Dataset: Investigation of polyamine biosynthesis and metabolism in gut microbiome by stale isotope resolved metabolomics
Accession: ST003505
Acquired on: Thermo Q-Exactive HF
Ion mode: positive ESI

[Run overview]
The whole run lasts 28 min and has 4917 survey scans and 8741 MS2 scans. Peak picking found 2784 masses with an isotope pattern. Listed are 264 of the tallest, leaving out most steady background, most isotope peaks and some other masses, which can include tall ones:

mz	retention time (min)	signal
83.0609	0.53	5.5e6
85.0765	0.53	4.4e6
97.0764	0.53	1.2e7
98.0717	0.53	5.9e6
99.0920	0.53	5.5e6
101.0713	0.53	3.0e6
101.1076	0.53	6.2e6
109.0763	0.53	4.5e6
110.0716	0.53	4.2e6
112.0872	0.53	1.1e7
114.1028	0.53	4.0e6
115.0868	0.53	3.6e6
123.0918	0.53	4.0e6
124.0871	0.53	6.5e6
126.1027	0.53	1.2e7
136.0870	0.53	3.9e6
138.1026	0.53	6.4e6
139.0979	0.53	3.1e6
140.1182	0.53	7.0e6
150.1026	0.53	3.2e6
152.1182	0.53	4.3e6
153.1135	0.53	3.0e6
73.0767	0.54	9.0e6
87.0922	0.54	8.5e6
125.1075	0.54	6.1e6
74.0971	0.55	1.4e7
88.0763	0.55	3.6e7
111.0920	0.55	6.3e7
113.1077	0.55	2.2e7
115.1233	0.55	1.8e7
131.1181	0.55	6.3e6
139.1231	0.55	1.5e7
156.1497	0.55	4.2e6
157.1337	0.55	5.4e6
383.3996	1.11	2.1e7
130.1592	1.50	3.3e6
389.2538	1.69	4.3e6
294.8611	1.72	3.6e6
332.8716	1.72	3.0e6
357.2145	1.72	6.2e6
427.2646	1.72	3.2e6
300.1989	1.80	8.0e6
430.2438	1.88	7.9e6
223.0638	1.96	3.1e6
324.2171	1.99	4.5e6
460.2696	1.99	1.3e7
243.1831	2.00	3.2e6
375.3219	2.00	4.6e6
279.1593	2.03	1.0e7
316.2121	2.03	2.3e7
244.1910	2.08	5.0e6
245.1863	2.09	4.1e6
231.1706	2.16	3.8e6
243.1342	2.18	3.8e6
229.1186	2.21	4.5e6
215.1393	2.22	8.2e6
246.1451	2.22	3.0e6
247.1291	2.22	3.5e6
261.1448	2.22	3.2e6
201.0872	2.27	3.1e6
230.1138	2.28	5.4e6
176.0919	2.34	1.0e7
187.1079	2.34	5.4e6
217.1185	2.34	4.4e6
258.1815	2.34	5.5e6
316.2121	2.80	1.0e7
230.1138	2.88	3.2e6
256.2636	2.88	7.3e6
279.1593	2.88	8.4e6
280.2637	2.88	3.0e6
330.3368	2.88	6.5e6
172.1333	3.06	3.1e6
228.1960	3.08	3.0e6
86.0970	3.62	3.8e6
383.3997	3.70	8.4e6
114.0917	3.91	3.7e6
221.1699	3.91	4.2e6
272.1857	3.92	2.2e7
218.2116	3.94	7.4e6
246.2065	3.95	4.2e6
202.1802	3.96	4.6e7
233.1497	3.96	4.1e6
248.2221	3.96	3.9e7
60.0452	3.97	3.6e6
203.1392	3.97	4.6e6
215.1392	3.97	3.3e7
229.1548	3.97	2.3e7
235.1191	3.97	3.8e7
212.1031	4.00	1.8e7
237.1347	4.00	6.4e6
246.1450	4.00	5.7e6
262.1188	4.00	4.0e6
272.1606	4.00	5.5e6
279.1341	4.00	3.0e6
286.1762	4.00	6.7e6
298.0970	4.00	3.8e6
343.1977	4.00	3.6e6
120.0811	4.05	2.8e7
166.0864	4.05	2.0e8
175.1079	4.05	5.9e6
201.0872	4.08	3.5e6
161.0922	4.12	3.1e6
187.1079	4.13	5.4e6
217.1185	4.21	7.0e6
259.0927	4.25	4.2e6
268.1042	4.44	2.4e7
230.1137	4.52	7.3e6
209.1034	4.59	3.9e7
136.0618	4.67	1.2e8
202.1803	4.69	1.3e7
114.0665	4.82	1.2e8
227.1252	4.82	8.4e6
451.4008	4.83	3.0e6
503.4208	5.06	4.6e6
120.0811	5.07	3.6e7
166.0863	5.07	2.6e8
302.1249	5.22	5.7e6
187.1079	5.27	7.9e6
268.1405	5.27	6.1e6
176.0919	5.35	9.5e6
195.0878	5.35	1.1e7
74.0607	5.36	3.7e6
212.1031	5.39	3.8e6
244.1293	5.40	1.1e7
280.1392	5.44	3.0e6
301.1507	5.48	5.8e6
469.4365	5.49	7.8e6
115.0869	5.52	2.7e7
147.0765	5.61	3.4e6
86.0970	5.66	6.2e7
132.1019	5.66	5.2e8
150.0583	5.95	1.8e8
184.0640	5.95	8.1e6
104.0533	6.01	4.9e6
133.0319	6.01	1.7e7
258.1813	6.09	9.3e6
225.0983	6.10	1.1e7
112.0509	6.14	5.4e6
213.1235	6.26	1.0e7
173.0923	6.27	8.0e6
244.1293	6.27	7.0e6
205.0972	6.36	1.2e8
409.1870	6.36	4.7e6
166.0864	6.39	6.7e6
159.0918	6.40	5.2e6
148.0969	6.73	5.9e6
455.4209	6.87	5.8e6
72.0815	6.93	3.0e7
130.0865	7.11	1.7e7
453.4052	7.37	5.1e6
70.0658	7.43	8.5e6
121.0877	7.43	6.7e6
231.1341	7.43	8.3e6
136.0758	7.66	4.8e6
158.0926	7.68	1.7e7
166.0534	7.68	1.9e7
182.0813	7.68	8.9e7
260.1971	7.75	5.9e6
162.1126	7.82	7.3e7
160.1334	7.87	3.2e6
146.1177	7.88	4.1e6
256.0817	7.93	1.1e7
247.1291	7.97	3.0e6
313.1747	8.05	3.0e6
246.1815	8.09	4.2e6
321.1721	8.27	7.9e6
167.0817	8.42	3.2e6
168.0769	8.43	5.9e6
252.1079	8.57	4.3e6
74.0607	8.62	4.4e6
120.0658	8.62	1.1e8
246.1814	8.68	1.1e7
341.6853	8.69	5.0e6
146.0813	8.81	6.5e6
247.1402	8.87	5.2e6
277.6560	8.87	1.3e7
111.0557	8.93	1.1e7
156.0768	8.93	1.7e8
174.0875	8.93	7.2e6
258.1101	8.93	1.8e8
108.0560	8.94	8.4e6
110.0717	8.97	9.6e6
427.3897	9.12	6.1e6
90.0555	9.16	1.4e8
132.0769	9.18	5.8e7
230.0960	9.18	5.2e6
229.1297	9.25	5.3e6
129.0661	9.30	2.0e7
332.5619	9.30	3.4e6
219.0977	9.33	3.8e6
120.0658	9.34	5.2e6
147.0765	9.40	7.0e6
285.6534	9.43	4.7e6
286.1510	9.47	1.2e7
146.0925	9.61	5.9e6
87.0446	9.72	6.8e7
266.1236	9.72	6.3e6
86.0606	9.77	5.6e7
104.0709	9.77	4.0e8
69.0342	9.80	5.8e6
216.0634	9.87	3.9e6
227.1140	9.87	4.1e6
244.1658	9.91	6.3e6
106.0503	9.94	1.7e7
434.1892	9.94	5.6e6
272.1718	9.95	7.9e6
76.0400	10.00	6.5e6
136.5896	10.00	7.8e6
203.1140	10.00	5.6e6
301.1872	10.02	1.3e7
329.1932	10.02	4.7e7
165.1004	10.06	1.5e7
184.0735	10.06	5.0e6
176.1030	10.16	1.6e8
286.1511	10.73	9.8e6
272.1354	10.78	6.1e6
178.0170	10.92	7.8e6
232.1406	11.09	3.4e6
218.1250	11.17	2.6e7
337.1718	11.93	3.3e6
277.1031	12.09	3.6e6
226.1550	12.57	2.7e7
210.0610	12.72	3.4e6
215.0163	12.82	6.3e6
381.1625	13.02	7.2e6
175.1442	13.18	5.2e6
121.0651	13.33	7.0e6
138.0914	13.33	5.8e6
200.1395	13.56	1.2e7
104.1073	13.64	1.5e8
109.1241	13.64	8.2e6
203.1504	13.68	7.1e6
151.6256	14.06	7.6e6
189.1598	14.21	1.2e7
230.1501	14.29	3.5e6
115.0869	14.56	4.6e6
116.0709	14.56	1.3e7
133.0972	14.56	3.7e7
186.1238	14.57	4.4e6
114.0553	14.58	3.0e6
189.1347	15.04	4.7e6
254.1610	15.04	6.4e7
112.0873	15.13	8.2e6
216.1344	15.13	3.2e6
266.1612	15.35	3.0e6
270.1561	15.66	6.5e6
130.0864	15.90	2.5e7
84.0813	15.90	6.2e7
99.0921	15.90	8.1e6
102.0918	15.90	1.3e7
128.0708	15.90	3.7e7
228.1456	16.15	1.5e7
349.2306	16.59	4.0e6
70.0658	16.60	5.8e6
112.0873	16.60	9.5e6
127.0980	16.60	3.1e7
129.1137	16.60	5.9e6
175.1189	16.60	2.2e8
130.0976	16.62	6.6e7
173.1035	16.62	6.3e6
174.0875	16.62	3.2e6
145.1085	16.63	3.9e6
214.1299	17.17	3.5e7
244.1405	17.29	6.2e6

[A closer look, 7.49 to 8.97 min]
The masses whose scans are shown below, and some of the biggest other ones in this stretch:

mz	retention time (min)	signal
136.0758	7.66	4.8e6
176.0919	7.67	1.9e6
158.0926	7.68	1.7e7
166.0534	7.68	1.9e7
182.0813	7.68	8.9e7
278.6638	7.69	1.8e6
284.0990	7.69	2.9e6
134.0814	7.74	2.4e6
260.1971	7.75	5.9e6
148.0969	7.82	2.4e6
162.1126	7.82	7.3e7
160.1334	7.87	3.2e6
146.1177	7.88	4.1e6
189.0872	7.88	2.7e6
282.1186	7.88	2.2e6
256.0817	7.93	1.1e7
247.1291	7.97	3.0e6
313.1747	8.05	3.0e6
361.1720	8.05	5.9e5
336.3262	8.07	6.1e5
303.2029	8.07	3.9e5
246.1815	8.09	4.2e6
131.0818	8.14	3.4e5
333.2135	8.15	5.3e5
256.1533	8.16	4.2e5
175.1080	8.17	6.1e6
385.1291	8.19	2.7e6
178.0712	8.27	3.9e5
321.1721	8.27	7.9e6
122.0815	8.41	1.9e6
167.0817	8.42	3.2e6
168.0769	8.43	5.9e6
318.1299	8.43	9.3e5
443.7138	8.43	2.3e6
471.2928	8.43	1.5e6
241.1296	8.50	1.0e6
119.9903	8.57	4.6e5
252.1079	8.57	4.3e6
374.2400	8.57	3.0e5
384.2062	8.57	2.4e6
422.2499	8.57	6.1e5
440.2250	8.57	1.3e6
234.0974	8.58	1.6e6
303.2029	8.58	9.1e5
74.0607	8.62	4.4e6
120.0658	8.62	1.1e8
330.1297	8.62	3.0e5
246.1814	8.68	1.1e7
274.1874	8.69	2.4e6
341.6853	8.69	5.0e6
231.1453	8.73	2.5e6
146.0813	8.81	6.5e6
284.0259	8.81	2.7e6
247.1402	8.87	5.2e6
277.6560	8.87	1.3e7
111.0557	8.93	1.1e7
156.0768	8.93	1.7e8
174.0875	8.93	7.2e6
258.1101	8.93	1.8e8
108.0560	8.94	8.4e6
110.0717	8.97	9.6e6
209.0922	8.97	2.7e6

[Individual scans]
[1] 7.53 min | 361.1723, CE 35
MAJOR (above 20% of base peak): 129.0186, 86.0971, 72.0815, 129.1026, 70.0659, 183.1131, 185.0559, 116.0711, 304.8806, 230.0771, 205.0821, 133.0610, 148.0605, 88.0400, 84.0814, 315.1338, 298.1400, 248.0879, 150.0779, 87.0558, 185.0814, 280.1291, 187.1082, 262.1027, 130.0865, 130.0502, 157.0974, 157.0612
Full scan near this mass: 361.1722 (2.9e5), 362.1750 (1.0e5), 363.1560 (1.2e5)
Ion C14H25N4O7+, likely [M+H]+ of C14H24N4O7; structure open. Likely class: Polypeptides.
Peak formulas, by exact mass:
  m/z 298.1400 C13H20N3O5+ (CH5NO2 lost)
  m/z 248.0879 C8H14N3O6+
  m/z 230.0771 C8H12N3O5+
  m/z 205.0821 C7H13N2O5+
  m/z 187.1082 C8H15N2O3+
  m/z 185.0814 C9H13O4+
  m/z 185.0559 C7H9N2O4+
  m/z 183.1131 C9H15N2O2+
  m/z 157.0974 C7H13N2O2+
  m/z 157.0612 C6H9N2O3+
  m/z 148.0605 C5H10NO4+
  m/z 133.0610 C4H9N2O3+
  m/z 130.0865 C6H12NO2+
  m/z 130.0502 C5H8NO3+
  m/z 129.1026 C6H13N2O+
  m/z 129.0186 C5H5O4+
  m/z 116.0711 C5H10NO2+
  m/z 88.0400 C3H6NO2+
  m/z 87.0558 C3H7N2O+
  m/z 86.0971 C5H12N+
  m/z 84.0814 C5H10N+
  m/z 72.0815 C4H10N+
  m/z 70.0659 C4H8N+

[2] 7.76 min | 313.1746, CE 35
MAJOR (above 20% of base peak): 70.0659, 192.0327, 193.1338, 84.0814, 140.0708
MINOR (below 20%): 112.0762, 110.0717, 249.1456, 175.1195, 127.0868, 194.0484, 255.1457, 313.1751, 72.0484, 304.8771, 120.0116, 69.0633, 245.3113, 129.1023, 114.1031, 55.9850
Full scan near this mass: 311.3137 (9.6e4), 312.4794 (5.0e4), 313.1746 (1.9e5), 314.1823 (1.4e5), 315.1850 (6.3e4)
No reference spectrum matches. No formula scored well. By mass alone: 140.0708 C7H10NO2+, 129.1023 C6H13N2O+, 127.0868 C6H11N2O+, 114.1031 C5H12N3+, 112.0762 C6H10NO+, 110.0717 C5H8N3+, 84.0814 C5H10N+, 70.0659 C4H8N+.

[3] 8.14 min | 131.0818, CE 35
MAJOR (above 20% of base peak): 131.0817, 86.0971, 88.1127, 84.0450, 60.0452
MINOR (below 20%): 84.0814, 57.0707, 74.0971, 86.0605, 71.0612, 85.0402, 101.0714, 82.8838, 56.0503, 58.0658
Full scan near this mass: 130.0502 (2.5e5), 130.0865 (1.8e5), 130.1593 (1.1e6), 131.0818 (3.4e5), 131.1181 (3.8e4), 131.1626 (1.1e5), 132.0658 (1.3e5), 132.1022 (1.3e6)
Ion formula C5H11N2O2+; adduct and structure open.

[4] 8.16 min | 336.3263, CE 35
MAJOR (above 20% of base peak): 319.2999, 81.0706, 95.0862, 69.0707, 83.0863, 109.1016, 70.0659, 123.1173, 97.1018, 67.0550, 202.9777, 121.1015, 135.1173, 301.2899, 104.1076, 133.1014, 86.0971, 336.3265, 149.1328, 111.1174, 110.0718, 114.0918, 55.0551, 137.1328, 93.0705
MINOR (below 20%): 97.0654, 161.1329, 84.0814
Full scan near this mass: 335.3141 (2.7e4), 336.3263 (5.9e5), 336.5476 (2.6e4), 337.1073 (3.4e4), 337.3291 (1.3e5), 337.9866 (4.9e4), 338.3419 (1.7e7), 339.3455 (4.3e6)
A weak lead: FA 22:2 amide, C22H41NO, [M+H]+.
Peak formulas, by exact mass:
  m/z 336.3265 C22H42NO+ precursor
  m/z 319.2999 C22H39O+ (NH3 lost)
  m/z 301.2899 C22H37+ (H2O + NH3 lost)
  m/z 161.1329 C12H17+
  m/z 149.1328 C11H17+
  m/z 137.1328 C10H17+
  m/z 135.1173 C10H15+
  m/z 133.1014 C10H13+
  m/z 123.1173 C9H15+
  m/z 121.1015 C9H13+
  m/z 114.0918 C6H12NO+
  m/z 111.1174 C8H15+
  m/z 109.1016 C8H13+
  m/z 104.1076 C5H14NO+
  m/z 97.1018 C7H13+
  m/z 97.0654 C6H9O+
  m/z 95.0862 C7H11+
  m/z 93.0705 C7H9+
  m/z 86.0971 C5H12N+
  m/z 84.0814 C5H10N+
  m/z 83.0863 C6H11+
  m/z 81.0706 C6H9+
  m/z 70.0659 C4H8N+
  m/z 69.0707 C5H9+
  m/z 67.0550 C5H7+
  m/z 55.0551 C4H7+

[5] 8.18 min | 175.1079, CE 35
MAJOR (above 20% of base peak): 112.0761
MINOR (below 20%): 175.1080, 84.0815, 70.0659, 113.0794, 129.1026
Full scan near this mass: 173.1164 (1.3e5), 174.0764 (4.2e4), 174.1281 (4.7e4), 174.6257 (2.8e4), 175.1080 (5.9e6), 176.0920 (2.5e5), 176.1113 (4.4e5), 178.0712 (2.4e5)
Ion C7H15N2O3+, likely [M+H]+ of C7H14N2O3; structure open.
Candidates for C7H14N2O3 [M+H]+, with the chance of each:
  N-epsilon-Formyl-L-lysine, NC(CCCCNC=O)C(=O)O: 0.12
  not listed: 0.88
Peak formulas, by exact mass:
  m/z 175.1080 C7H15N2O3+ precursor
  m/z 112.0761 C6H10NO+ (CH5NO2 lost)
  m/z 84.0815 C5H10N+ (C2H5NO3 lost)
  m/z 70.0659 C4H8N+

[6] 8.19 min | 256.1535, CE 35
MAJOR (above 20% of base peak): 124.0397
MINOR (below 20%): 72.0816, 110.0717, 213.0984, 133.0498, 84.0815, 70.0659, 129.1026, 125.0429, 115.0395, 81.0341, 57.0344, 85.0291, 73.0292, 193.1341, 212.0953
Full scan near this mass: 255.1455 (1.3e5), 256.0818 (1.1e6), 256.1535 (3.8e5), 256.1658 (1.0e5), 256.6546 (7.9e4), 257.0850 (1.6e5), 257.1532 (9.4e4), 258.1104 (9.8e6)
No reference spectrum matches. No formula scored well. By mass alone: 124.0397 C6H6NO2+, 110.0717 C5H8N3+, 72.0816 C4H10N+. The spectrum may be mixed.

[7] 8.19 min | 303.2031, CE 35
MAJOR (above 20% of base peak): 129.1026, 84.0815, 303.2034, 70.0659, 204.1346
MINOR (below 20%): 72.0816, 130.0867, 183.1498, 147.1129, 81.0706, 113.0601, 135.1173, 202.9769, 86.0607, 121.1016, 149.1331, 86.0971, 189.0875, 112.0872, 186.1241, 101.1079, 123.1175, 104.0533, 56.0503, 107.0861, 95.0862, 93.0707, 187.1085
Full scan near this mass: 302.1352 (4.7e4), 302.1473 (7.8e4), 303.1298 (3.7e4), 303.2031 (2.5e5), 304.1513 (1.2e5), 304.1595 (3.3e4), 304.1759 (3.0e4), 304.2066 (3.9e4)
Ion C13H27N4O4+, likely [M+H]+ of C13H26N4O4; structure open.
Peak formulas, by exact mass:
  m/z 303.2034 C13H27N4O4+ precursor
  m/z 204.1346 C8H18N3O3+ (C5H9NO lost)
  m/z 189.0875 C7H13N2O4+
  m/z 187.1085 C8H15N2O3+
  m/z 186.1241 C8H16N3O2+
  m/z 183.1498 C10H19N2O+
  m/z 149.1331 C11H17+
  m/z 147.1129 C6H15N2O2+
  m/z 135.1173 C10H15+
  m/z 130.0867 C6H12NO2+
  m/z 129.1026 C6H13N2O+
  m/z 123.1175 C9H15+
  m/z 121.1016 C9H13+
  m/z 113.0601 C6H9O2+
  m/z 112.0872 C5H10N3+
  m/z 107.0861 C8H11+
  m/z 101.1079 C5H13N2+
  m/z 95.0862 C7H11+
  m/z 93.0707 C7H9+
  m/z 86.0971 C5H12N+
  m/z 86.0607 C4H8NO+
  m/z 84.0815 C5H10N+
  m/z 81.0706 C6H9+
  m/z 72.0816 C4H10N+
  m/z 70.0659 C4H8N+
  m/z 56.0503 C3H6N+

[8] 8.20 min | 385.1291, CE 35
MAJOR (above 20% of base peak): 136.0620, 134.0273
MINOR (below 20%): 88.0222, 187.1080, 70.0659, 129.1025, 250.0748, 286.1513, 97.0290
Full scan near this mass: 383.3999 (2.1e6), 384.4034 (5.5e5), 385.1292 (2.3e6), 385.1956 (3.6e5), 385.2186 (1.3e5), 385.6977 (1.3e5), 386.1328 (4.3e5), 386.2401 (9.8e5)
[M+H]+, C14H20N6O5S, n1cnc(N)c2ncn(C3OC(CSCCC(N)C(=O)O)C(O)C3O)c12, S-adenosylhomocysteine [level 2] Isomers are not excluded.
Peak formulas, by exact mass:
  m/z 250.0748 C9H16NO5S+ (*C1OC(CSCCC(N)C(=O)O)C(O)C1O)
  m/z 136.0620 C5H6N5+ protonated adenine
  m/z 134.0273 C4H8NO2S+ (*SCCC(N)C(=O)O)
  m/z 97.0290 C5H5O2+
  m/z 88.0222 C3H6NS+

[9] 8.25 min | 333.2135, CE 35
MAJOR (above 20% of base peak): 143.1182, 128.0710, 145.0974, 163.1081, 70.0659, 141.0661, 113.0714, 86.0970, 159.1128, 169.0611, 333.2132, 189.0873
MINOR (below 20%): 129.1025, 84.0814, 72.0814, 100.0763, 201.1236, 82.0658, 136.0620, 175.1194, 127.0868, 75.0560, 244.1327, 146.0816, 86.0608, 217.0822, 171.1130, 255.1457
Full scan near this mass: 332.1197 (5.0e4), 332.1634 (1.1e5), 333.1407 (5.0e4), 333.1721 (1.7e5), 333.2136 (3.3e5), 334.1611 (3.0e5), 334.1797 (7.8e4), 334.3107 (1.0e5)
Ion C14H29N4O5+, likely [M+H]+ of C14H28N4O5; structure open.
Peak formulas, by exact mass:
  m/z 333.2132 C14H29N4O5+ precursor
  m/z 255.1457 C11H19N4O3+
  m/z 217.0822 C8H13N2O5+
  m/z 201.1236 C9H17N2O3+
  m/z 189.0873 C7H13N2O4+
  m/z 175.1194 C6H15N4O2+
  m/z 171.1130 C8H15N2O2+
  m/z 169.0611 C7H9N2O3+
  m/z 163.1081 C6H15N2O3+
  m/z 159.1128 C7H15N2O2+
  m/z 146.0816 C6H12NO3+
  m/z 145.0974 C6H13N2O2+
  m/z 143.1182 C7H15N2O+
  m/z 141.0661 C6H9N2O2+
  m/z 129.1025 C6H13N2O+
  m/z 128.0710 C6H10NO2+
  m/z 127.0868 C6H11N2O+
  m/z 113.0714 C5H9N2O+
  m/z 100.0763 C5H10NO+
  m/z 86.0970 C5H12N+
  m/z 86.0608 C4H8NO+
  m/z 84.0814 C5H10N+
  m/z 82.0658 C5H8N+
  m/z 75.0560 C2H7N2O+
  m/z 72.0814 C4H10N+
  m/z 70.0659 C4H8N+

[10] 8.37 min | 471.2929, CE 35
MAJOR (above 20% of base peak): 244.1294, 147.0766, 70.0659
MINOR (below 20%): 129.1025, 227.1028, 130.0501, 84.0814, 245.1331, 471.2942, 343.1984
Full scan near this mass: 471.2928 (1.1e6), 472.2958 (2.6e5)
Ion formula C21H39N6O6+; adduct and structure open.
Peak formulas, by exact mass:
  m/z 471.2942 C21H39N6O6+ precursor
  m/z 244.1294 C10H18N3O4+
  m/z 227.1028 C10H15N2O4+
  m/z 147.0766 C5H11N2O3+
  m/z 130.0501 C5H8NO3+
  m/z 129.1025 C6H13N2O+
  m/z 84.0814 C5H10N+
  m/z 70.0659 C4H8N+

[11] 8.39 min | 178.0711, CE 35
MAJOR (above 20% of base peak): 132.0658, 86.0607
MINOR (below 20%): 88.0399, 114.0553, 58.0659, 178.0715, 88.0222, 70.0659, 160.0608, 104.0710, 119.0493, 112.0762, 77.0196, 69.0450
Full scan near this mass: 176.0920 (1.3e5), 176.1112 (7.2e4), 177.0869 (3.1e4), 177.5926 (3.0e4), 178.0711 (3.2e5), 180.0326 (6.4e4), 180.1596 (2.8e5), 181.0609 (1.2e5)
Ion C6H12NO5+, likely [M+H]+ of C6H11NO5; structure open. Likely class: Carboxylic acids and derivatives.
Candidates for C6H11NO5 [M+H]+, with the chance of each:
  2-(carboxymethylamino)-3-hydroxybutanoic acid, CC(O)C(NCC(=O)O)C(=O)O: 0.35
  CNC(CC(O)C(=O)O)C(=O)O (in silico): 0.06
  not listed: 0.59
Peak formulas, by exact mass:
  m/z 178.0715 C6H12NO5+ precursor
  m/z 160.0608 C6H10NO4+ (H2O lost)
  m/z 132.0658 C5H10NO3+ (CH2O2 lost)
  m/z 114.0553 C5H8NO2+ (CH2O2 + H2O lost)
  m/z 88.0399 C3H6NO2+ (C3H6O3 lost)
  m/z 86.0607 C4H8NO+ (C2H4O4 lost)
  m/z 70.0659 C4H8N+
  m/z 58.0659 C3H8N+

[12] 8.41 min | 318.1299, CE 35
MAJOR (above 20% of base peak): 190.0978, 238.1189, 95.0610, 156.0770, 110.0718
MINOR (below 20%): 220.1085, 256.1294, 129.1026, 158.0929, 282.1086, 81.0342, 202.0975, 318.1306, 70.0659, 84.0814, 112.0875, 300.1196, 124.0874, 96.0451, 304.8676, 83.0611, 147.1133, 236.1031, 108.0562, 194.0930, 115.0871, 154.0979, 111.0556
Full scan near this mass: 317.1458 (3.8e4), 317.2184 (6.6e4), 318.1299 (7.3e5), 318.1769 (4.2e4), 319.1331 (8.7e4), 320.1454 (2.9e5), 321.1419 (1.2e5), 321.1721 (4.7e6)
Ion C12H20N3O7+, likely [M+H]+ of C12H19N3O7; structure open.
Candidates for C12H19N3O7 [M+H]+, with the chance of each:
  <small>D</small>-Fructose-<small>L</small>-histidine, O=C(O)C(Cc1cnc[nH]1)NCC(=O)C(O)C(O)C(O)CO: 0.20
  N-(1-Deoxy-1-fructosyl)histidine, O=C(O)C(Cc1c[nH]cn1)NCC1(O)OC(CO)C(O)C1O: 0.12
  O=C(O)C(Cc1cnc[nH]1)NCC1(O)OCC(O)C(O)C1O: 0.05
  not listed: 0.63
Peak formulas, by exact mass:
  m/z 318.1306 C12H20N3O7+ precursor
  m/z 300.1196 C12H18N3O6+ (H2O lost)
  m/z 282.1086 C12H16N3O5+ (2 H2O lost)
  m/z 256.1294 C11H18N3O4+ (CH2O3 lost)
  m/z 238.1189 C11H16N3O3+ (CH4O4 lost)
  m/z 236.1031 C11H14N3O3+
  m/z 220.1085 C11H14N3O2+
  m/z 202.0975 C11H12N3O+
  m/z 194.0930 C9H12N3O2+
  m/z 190.0978 C10H12N3O+
  m/z 158.0929 C6H12N3O2+
  m/z 156.0770 C6H10N3O2+
  m/z 154.0979 C7H12N3O+
  m/z 147.1133 C6H15N2O2+
  m/z 129.1026 C6H13N2O+
  m/z 124.0874 C6H10N3+
  m/z 115.0871 C5H11N2O+
  m/z 112.0875 C5H10N3+
  m/z 110.0718 C5H8N3+
  m/z 108.0562 C5H6N3+
  m/z 96.0451 C5H6NO+
  m/z 95.0610 C5H7N2+
  m/z 84.0814 C5H10N+
  m/z 83.0611 C4H7N2+
  m/z 81.0342 C5H5O+
  m/z 70.0659 C4H8N+

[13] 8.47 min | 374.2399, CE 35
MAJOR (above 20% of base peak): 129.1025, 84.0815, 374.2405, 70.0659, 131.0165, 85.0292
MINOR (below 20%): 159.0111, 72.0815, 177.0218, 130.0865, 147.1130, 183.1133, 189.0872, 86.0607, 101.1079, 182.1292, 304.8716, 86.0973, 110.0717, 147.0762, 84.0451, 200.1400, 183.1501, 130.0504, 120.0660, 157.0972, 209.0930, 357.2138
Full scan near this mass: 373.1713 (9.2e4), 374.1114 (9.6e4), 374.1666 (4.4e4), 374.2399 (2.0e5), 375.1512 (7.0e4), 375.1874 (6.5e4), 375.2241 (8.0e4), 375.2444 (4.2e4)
Ion C16H32N5O5+, likely [M+H]+ of C16H31N5O5; structure open.
Peak formulas, by exact mass:
  m/z 374.2405 C16H32N5O5+ precursor
  m/z 357.2138 C16H29N4O5+ (NH3 lost)
  m/z 200.1400 C9H18N3O2+
  m/z 189.0872 C7H13N2O4+
  m/z 183.1501 C10H19N2O+
  m/z 183.1133 C9H15N2O2+
  m/z 182.1292 C9H16N3O+
  m/z 157.0972 C7H13N2O2+
  m/z 147.1130 C6H15N2O2+
  m/z 147.0762 C5H11N2O3+
  m/z 130.0865 C6H12NO2+
  m/z 130.0504 C5H8NO3+
  m/z 129.1025 C6H13N2O+
  m/z 120.0660 C4H10NO3+
  m/z 110.0717 C5H8N3+
  m/z 101.1079 C5H13N2+
  m/z 86.0973 C5H12N+
  m/z 86.0607 C4H8NO+
  m/z 85.0292 C4H5O2+
  m/z 84.0815 C5H10N+
  m/z 84.0451 C4H6NO+
  m/z 72.0815 C4H10N+
  m/z 70.0659 C4H8N+

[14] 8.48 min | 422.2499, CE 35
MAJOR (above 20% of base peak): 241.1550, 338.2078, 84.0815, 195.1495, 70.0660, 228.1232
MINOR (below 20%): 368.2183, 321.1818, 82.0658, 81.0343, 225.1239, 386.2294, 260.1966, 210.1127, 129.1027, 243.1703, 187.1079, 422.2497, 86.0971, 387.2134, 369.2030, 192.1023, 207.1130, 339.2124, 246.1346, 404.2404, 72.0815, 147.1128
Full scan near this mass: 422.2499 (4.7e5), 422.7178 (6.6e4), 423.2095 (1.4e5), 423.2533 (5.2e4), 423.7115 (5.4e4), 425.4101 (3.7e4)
Ion C18H36N3O8+, likely [M+H]+ of C18H35N3O8; structure open.
Peak formulas, by exact mass:
  m/z 422.2497 C18H36N3O8+ precursor
  m/z 404.2404 C18H34N3O7+ (H2O lost)
  m/z 387.2134 C18H31N2O7+ (H2O + NH3 lost)
  m/z 386.2294 C18H32N3O6+ (2 H2O lost)
  m/z 369.2030 C18H29N2O6+ (2 H2O + NH3 lost)
  m/z 368.2183 C18H30N3O5+ (3 H2O lost)
  m/z 338.2078 C17H28N3O4+
  m/z 321.1818 C17H25N2O4+
  m/z 246.1346 C11H20NO5+
  m/z 243.1703 C12H23N2O3+
  m/z 241.1550 C12H21N2O3+
  m/z 228.1232 C11H18NO4+
  m/z 225.1239 C11H17N2O3+
  m/z 210.1127 C11H16NO3+
  m/z 207.1130 C11H15N2O2+
  m/z 195.1495 C11H19N2O+
  m/z 192.1023 C11H14NO2+
  m/z 187.1079 C8H15N2O3+
  m/z 147.1128 C6H15N2O2+
  m/z 129.1027 C6H13N2O+
  m/z 86.0971 C5H12N+
  m/z 84.0815 C5H10N+
  m/z 82.0658 C5H8N+
  m/z 81.0343 C5H5O+
  m/z 72.0815 C4H10N+
  m/z 70.0660 C4H8N+

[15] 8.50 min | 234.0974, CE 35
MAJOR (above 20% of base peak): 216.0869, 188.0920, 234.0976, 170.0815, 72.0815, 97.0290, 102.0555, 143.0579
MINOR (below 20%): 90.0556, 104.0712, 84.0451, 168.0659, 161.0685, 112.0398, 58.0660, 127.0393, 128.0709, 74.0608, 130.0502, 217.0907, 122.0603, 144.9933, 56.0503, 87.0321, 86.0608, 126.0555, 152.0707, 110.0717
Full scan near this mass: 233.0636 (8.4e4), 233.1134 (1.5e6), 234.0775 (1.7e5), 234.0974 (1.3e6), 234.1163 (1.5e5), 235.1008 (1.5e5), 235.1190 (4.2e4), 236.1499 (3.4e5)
Ion formula C9H16NO6+; adduct and structure open.
Peak formulas, by exact mass:
  m/z 234.0976 C9H16NO6+ precursor
  m/z 216.0869 C9H14NO5+ (H2O lost)
  m/z 188.0920 C8H14NO4+ (CH2O2 lost)
  m/z 170.0815 C8H12NO3+ (CH2O2 + H2O lost)
  m/z 168.0659 C8H10NO3+
  m/z 152.0707 C8H10NO2+
  m/z 130.0502 C5H8NO3+
  m/z 128.0709 C6H10NO2+
  m/z 127.0393 C6H7O3+
  m/z 126.0555 C6H8NO2+
  m/z 122.0603 C7H8NO+
  m/z 112.0398 C5H6NO2+
  m/z 104.0712 C4H10NO2+
  m/z 102.0555 C4H8NO2+
  m/z 97.0290 C5H5O2+
  m/z 90.0556 C3H8NO2+
  m/z 86.0608 C4H8NO+
  m/z 84.0451 C4H6NO+
  m/z 74.0608 C3H8NO+
  m/z 72.0815 C4H10N+
  m/z 58.0660 C3H8N+
  m/z 56.0503 C3H6N+

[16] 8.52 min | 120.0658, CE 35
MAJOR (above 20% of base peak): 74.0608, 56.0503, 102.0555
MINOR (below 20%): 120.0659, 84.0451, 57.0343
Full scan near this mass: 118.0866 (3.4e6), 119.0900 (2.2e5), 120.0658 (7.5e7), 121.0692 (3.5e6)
Ion formula C4H10NO3+; adduct and structure open.
Peak formulas, by exact mass:
  m/z 120.0659 C4H10NO3+ precursor
  m/z 102.0555 C4H8NO2+ (H2O lost)
  m/z 74.0608 C3H8NO+ (CH2O2 lost)
  m/z 56.0503 C3H6N+ (CH2O2 + H2O lost)

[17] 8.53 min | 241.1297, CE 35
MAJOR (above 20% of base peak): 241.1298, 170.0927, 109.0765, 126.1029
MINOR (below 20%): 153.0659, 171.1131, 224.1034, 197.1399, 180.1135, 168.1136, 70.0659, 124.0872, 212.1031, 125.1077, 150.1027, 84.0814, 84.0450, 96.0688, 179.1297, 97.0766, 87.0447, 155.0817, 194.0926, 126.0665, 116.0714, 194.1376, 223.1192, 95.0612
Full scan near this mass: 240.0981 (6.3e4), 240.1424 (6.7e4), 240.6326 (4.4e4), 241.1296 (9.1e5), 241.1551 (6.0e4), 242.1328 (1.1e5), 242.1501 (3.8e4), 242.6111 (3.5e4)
[M+H]+, C10H16N4O3, NCCC(O)=NC(Cc1cncn1C)C(=O)O, Anserine [level 2].
Peak formulas, by exact mass:
  m/z 241.1298 C10H17N4O3+ precursor
  m/z 224.1034 C10H14N3O3+ (NH3 lost)
  m/z 223.1192 C10H15N4O2+ (H2O lost)
  m/z 212.1031 C9H14N3O3+ (CH3N lost)
  m/z 197.1399 C9H17N4O+ (CO2 lost)
  m/z 194.0926 C9H12N3O2+ (CH5NO lost)
  m/z 180.1135 C9H14N3O+ (CH3NO2 lost)
  m/z 179.1297 C9H15N4+ (CH2O3 lost)
  m/z 170.0927 C7H12N3O2+ (C3H5NO lost)
  m/z 168.1136 C8H14N3O+ (C2H3NO2 lost)
  m/z 153.0659 C7H9N2O2+ (*C(Cc1cncn1C)C(=O)O)
  m/z 150.1027 C8H12N3+ (C2H5NO3 lost)
  m/z 126.1029 C6H12N3+
  m/z 124.0872 C6H10N3+
  m/z 109.0765 C6H9N2+
  m/z 97.0766 C5H9N2+ (*Cc1cncn1C)
  m/z 95.0612 C5H7N2+ (*Cc1cncn1C)

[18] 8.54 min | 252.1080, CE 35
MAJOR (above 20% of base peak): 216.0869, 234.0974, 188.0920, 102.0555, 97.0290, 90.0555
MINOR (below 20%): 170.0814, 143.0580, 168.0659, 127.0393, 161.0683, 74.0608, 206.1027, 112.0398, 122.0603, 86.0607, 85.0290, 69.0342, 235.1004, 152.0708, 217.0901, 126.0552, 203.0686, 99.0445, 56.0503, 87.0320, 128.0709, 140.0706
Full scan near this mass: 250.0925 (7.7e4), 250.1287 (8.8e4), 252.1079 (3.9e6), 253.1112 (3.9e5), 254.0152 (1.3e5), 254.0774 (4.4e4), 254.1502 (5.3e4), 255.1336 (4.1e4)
Ion C9H18NO7+, likely [M+H]+ of C9H17NO7; structure open.
Candidates for C9H17NO7 [M+H]+, with the chance of each:
  N-(1-Deoxy-1-fructosyl)alanine, CC(NCC1(O)OC(CO)C(O)C1O)C(=O)O: 0.17
  N-(1-deoxy-fructopyranos-1-yl)-alanine betaine, CC(NCC1(O)OCC(O)C(O)C1O)C(=O)O: 0.11
  CC(NCC(=O)C(O)C(O)C(O)CO)C(=O)O: 0.06
  CC(NC(C=O)C(O)C(O)C(O)CO)C(=O)O: 0.04
  CC(NC1(CO)OCC(O)C(O)C1O)C(=O)O: 0.04
  not listed: 0.58
Peak formulas, by exact mass:
  m/z 234.0974 C9H16NO6+ (H2O lost)
  m/z 216.0869 C9H14NO5+ (2 H2O lost)
  m/z 206.1027 C8H16NO5+ (CH2O2 lost)
  m/z 188.0920 C8H14NO4+ (CH2O2 + H2O lost)
  m/z 170.0814 C8H12NO3+
  m/z 168.0659 C8H10NO3+
  m/z 127.0393 C6H7O3+
  m/z 112.0398 C5H6NO2+
  m/z 102.0555 C4H8NO2+
  m/z 97.0290 C5H5O2+
  m/z 90.0555 C3H8NO2+
  m/z 74.0608 C3H8NO+

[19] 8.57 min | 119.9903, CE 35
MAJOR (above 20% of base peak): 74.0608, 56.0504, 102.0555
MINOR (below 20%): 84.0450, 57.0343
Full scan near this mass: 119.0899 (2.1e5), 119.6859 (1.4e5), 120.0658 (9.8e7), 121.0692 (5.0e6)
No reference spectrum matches. No formula scored well. The spectrum may be mixed.

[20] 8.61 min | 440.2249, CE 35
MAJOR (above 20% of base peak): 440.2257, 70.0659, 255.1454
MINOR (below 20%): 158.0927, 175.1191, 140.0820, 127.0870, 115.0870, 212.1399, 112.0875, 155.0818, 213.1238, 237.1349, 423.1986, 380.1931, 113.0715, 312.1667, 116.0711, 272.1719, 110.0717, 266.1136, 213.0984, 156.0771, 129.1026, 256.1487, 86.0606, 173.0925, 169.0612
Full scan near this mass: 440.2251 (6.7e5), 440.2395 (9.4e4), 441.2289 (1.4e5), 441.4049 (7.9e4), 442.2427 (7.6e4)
Ion C18H30N7O6+, likely [M+H]+ of C18H29N7O6; structure open. Likely class: Polypeptides.
Candidates for C18H29N7O6 [M+H]+, with the chance of each:
  N=C(N)NCCCC(NC(=O)C1CCCN1C(=O)CNC(=O)C1CCC(=O)N1)C(=O)O (in silico): 0.11
  not listed: 0.89
Peak formulas, by exact mass:
  m/z 440.2257 C18H30N7O6+ precursor
  m/z 380.1931 C17H26N5O5+ (CH4N2O lost)
  m/z 272.1719 C11H22N5O3+
  m/z 255.1454 C11H19N4O3+
  m/z 213.1238 C10H17N2O3+
  m/z 213.0984 C8H13N4O3+
  m/z 212.1399 C10H18N3O2+
  m/z 175.1191 C6H15N4O2+
  m/z 158.0927 C6H12N3O2+
  m/z 156.0771 C6H10N3O2+
  m/z 155.0818 C7H11N2O2+
  m/z 140.0820 C6H10N3O+
  m/z 129.1026 C6H13N2O+
  m/z 127.0870 C6H11N2O+
  m/z 116.0711 C5H10NO2+
  m/z 115.0870 C5H11N2O+
  m/z 113.0715 C5H9N2O+
  m/z 112.0875 C5H10N3+
  m/z 110.0717 C5H8N3+
  m/z 70.0659 C4H8N+

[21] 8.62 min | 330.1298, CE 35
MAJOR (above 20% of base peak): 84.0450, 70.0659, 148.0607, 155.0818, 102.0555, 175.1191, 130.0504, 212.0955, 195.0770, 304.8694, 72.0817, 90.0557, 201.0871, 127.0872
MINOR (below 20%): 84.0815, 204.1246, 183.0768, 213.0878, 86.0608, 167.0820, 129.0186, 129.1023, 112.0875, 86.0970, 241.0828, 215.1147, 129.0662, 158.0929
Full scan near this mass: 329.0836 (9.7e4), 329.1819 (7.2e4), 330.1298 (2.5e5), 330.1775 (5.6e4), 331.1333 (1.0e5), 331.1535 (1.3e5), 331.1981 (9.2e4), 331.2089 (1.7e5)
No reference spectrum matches. No formula scored well. Neutral losses: C5H7NO3 to 201.0871. By mass alone: 167.0820 C8H11N2O2+, 158.0929 C6H12N3O2+, 155.0818 C7H11N2O2+, 130.0504 C5H8NO3+, 129.1023 C6H13N2O+, 129.0662 C5H9N2O2+, 129.0186 C5H5O4+, 127.0872 C6H11N2O+, 112.0875 C5H10N3+, 102.0555 C4H8NO2+, 90.0557 C3H8NO2+, 86.0970 C5H12N+, 86.0608 C4H8NO+, 84.0815 C5H10N+, 84.0450 C4H6NO+, 70.0659 C4H8N+.

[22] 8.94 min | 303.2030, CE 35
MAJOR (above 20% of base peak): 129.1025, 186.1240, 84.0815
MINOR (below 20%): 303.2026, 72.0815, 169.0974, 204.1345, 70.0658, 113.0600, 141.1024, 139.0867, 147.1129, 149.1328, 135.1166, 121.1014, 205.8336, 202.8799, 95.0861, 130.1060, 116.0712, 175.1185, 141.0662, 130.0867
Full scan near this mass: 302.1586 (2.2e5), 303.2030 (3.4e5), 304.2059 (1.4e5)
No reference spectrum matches. No formula scored well. By mass alone: 169.0974 C8H13N2O2+, 129.1025 C6H13N2O+, 113.0600 C6H9O2+, 84.0815 C5H10N+, 72.0815 C4H10N+, 70.0658 C4H8N+.

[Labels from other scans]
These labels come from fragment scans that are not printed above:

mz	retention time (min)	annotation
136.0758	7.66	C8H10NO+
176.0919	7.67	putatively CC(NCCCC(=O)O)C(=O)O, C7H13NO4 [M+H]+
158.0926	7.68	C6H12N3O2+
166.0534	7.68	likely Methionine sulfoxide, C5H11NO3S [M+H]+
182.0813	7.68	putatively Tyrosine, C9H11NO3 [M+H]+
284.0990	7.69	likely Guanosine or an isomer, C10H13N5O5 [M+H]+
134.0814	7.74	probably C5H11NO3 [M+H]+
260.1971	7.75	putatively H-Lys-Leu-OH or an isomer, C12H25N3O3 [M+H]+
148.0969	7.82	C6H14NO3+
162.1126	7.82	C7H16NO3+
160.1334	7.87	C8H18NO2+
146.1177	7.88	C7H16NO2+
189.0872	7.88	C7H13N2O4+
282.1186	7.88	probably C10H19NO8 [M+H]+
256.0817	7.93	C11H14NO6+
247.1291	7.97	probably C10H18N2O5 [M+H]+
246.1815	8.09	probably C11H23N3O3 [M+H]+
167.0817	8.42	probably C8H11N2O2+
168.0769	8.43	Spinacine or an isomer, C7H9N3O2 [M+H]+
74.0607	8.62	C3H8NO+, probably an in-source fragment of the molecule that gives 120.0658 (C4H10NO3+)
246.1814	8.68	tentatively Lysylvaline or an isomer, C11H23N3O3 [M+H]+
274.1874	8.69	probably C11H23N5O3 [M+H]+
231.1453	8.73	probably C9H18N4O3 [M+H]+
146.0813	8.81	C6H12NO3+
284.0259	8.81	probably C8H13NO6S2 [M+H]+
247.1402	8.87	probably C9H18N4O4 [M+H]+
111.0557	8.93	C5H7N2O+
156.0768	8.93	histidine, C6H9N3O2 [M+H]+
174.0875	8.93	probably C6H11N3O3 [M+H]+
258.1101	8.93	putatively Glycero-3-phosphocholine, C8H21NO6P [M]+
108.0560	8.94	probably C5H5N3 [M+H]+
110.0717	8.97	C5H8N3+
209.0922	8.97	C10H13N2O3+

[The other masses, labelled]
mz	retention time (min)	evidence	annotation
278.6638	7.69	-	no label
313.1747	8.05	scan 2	no label
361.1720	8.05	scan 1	probably C14H24N4O7 [M+H]+
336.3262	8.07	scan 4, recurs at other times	tentatively FA 22:2 amide, C22H41NO [M+H]+, usually a lab contaminant (perhaps background, or a peak's tail)
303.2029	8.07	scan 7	probably C13H26N4O4 [M+H]+
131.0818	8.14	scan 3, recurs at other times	probably C5H11N2O2+ (perhaps background, or a peak's tail)
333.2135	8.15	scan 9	probably C14H28N4O5 [M+H]+
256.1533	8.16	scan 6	no label
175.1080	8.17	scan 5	probably C7H14N2O3 [M+H]+
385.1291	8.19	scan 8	putatively S-adenosylhomocysteine, C14H20N6O5S [M+H]+
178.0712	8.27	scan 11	probably C6H11NO5 [M+H]+
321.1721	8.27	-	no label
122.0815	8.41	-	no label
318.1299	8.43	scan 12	probably C12H19N3O7 [M+H]+
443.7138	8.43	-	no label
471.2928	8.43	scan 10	C21H39N6O6+
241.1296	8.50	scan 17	putatively Anserine, C10H16N4O3 [M+H]+
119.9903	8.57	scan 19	no label
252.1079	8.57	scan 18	probably C9H17NO7 [M+H]+
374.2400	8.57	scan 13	probably C16H31N5O5 [M+H]+
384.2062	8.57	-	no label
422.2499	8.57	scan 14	probably C18H35N3O8 [M+H]+
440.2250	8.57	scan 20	probably C18H29N7O6 [M+H]+
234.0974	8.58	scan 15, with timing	probably [M+H-H2O]+ of the molecule that gives 252.1079 (C9H17NO7)
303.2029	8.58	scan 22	no label
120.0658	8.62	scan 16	C4H10NO3+
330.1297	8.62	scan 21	no label
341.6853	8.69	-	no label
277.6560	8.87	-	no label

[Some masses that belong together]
- At 8.57 min, 2 masses probably come from one molecule, C9H17NO7: 252.1079 [M+H]+ and 234.0974 [M+H-H2O]+.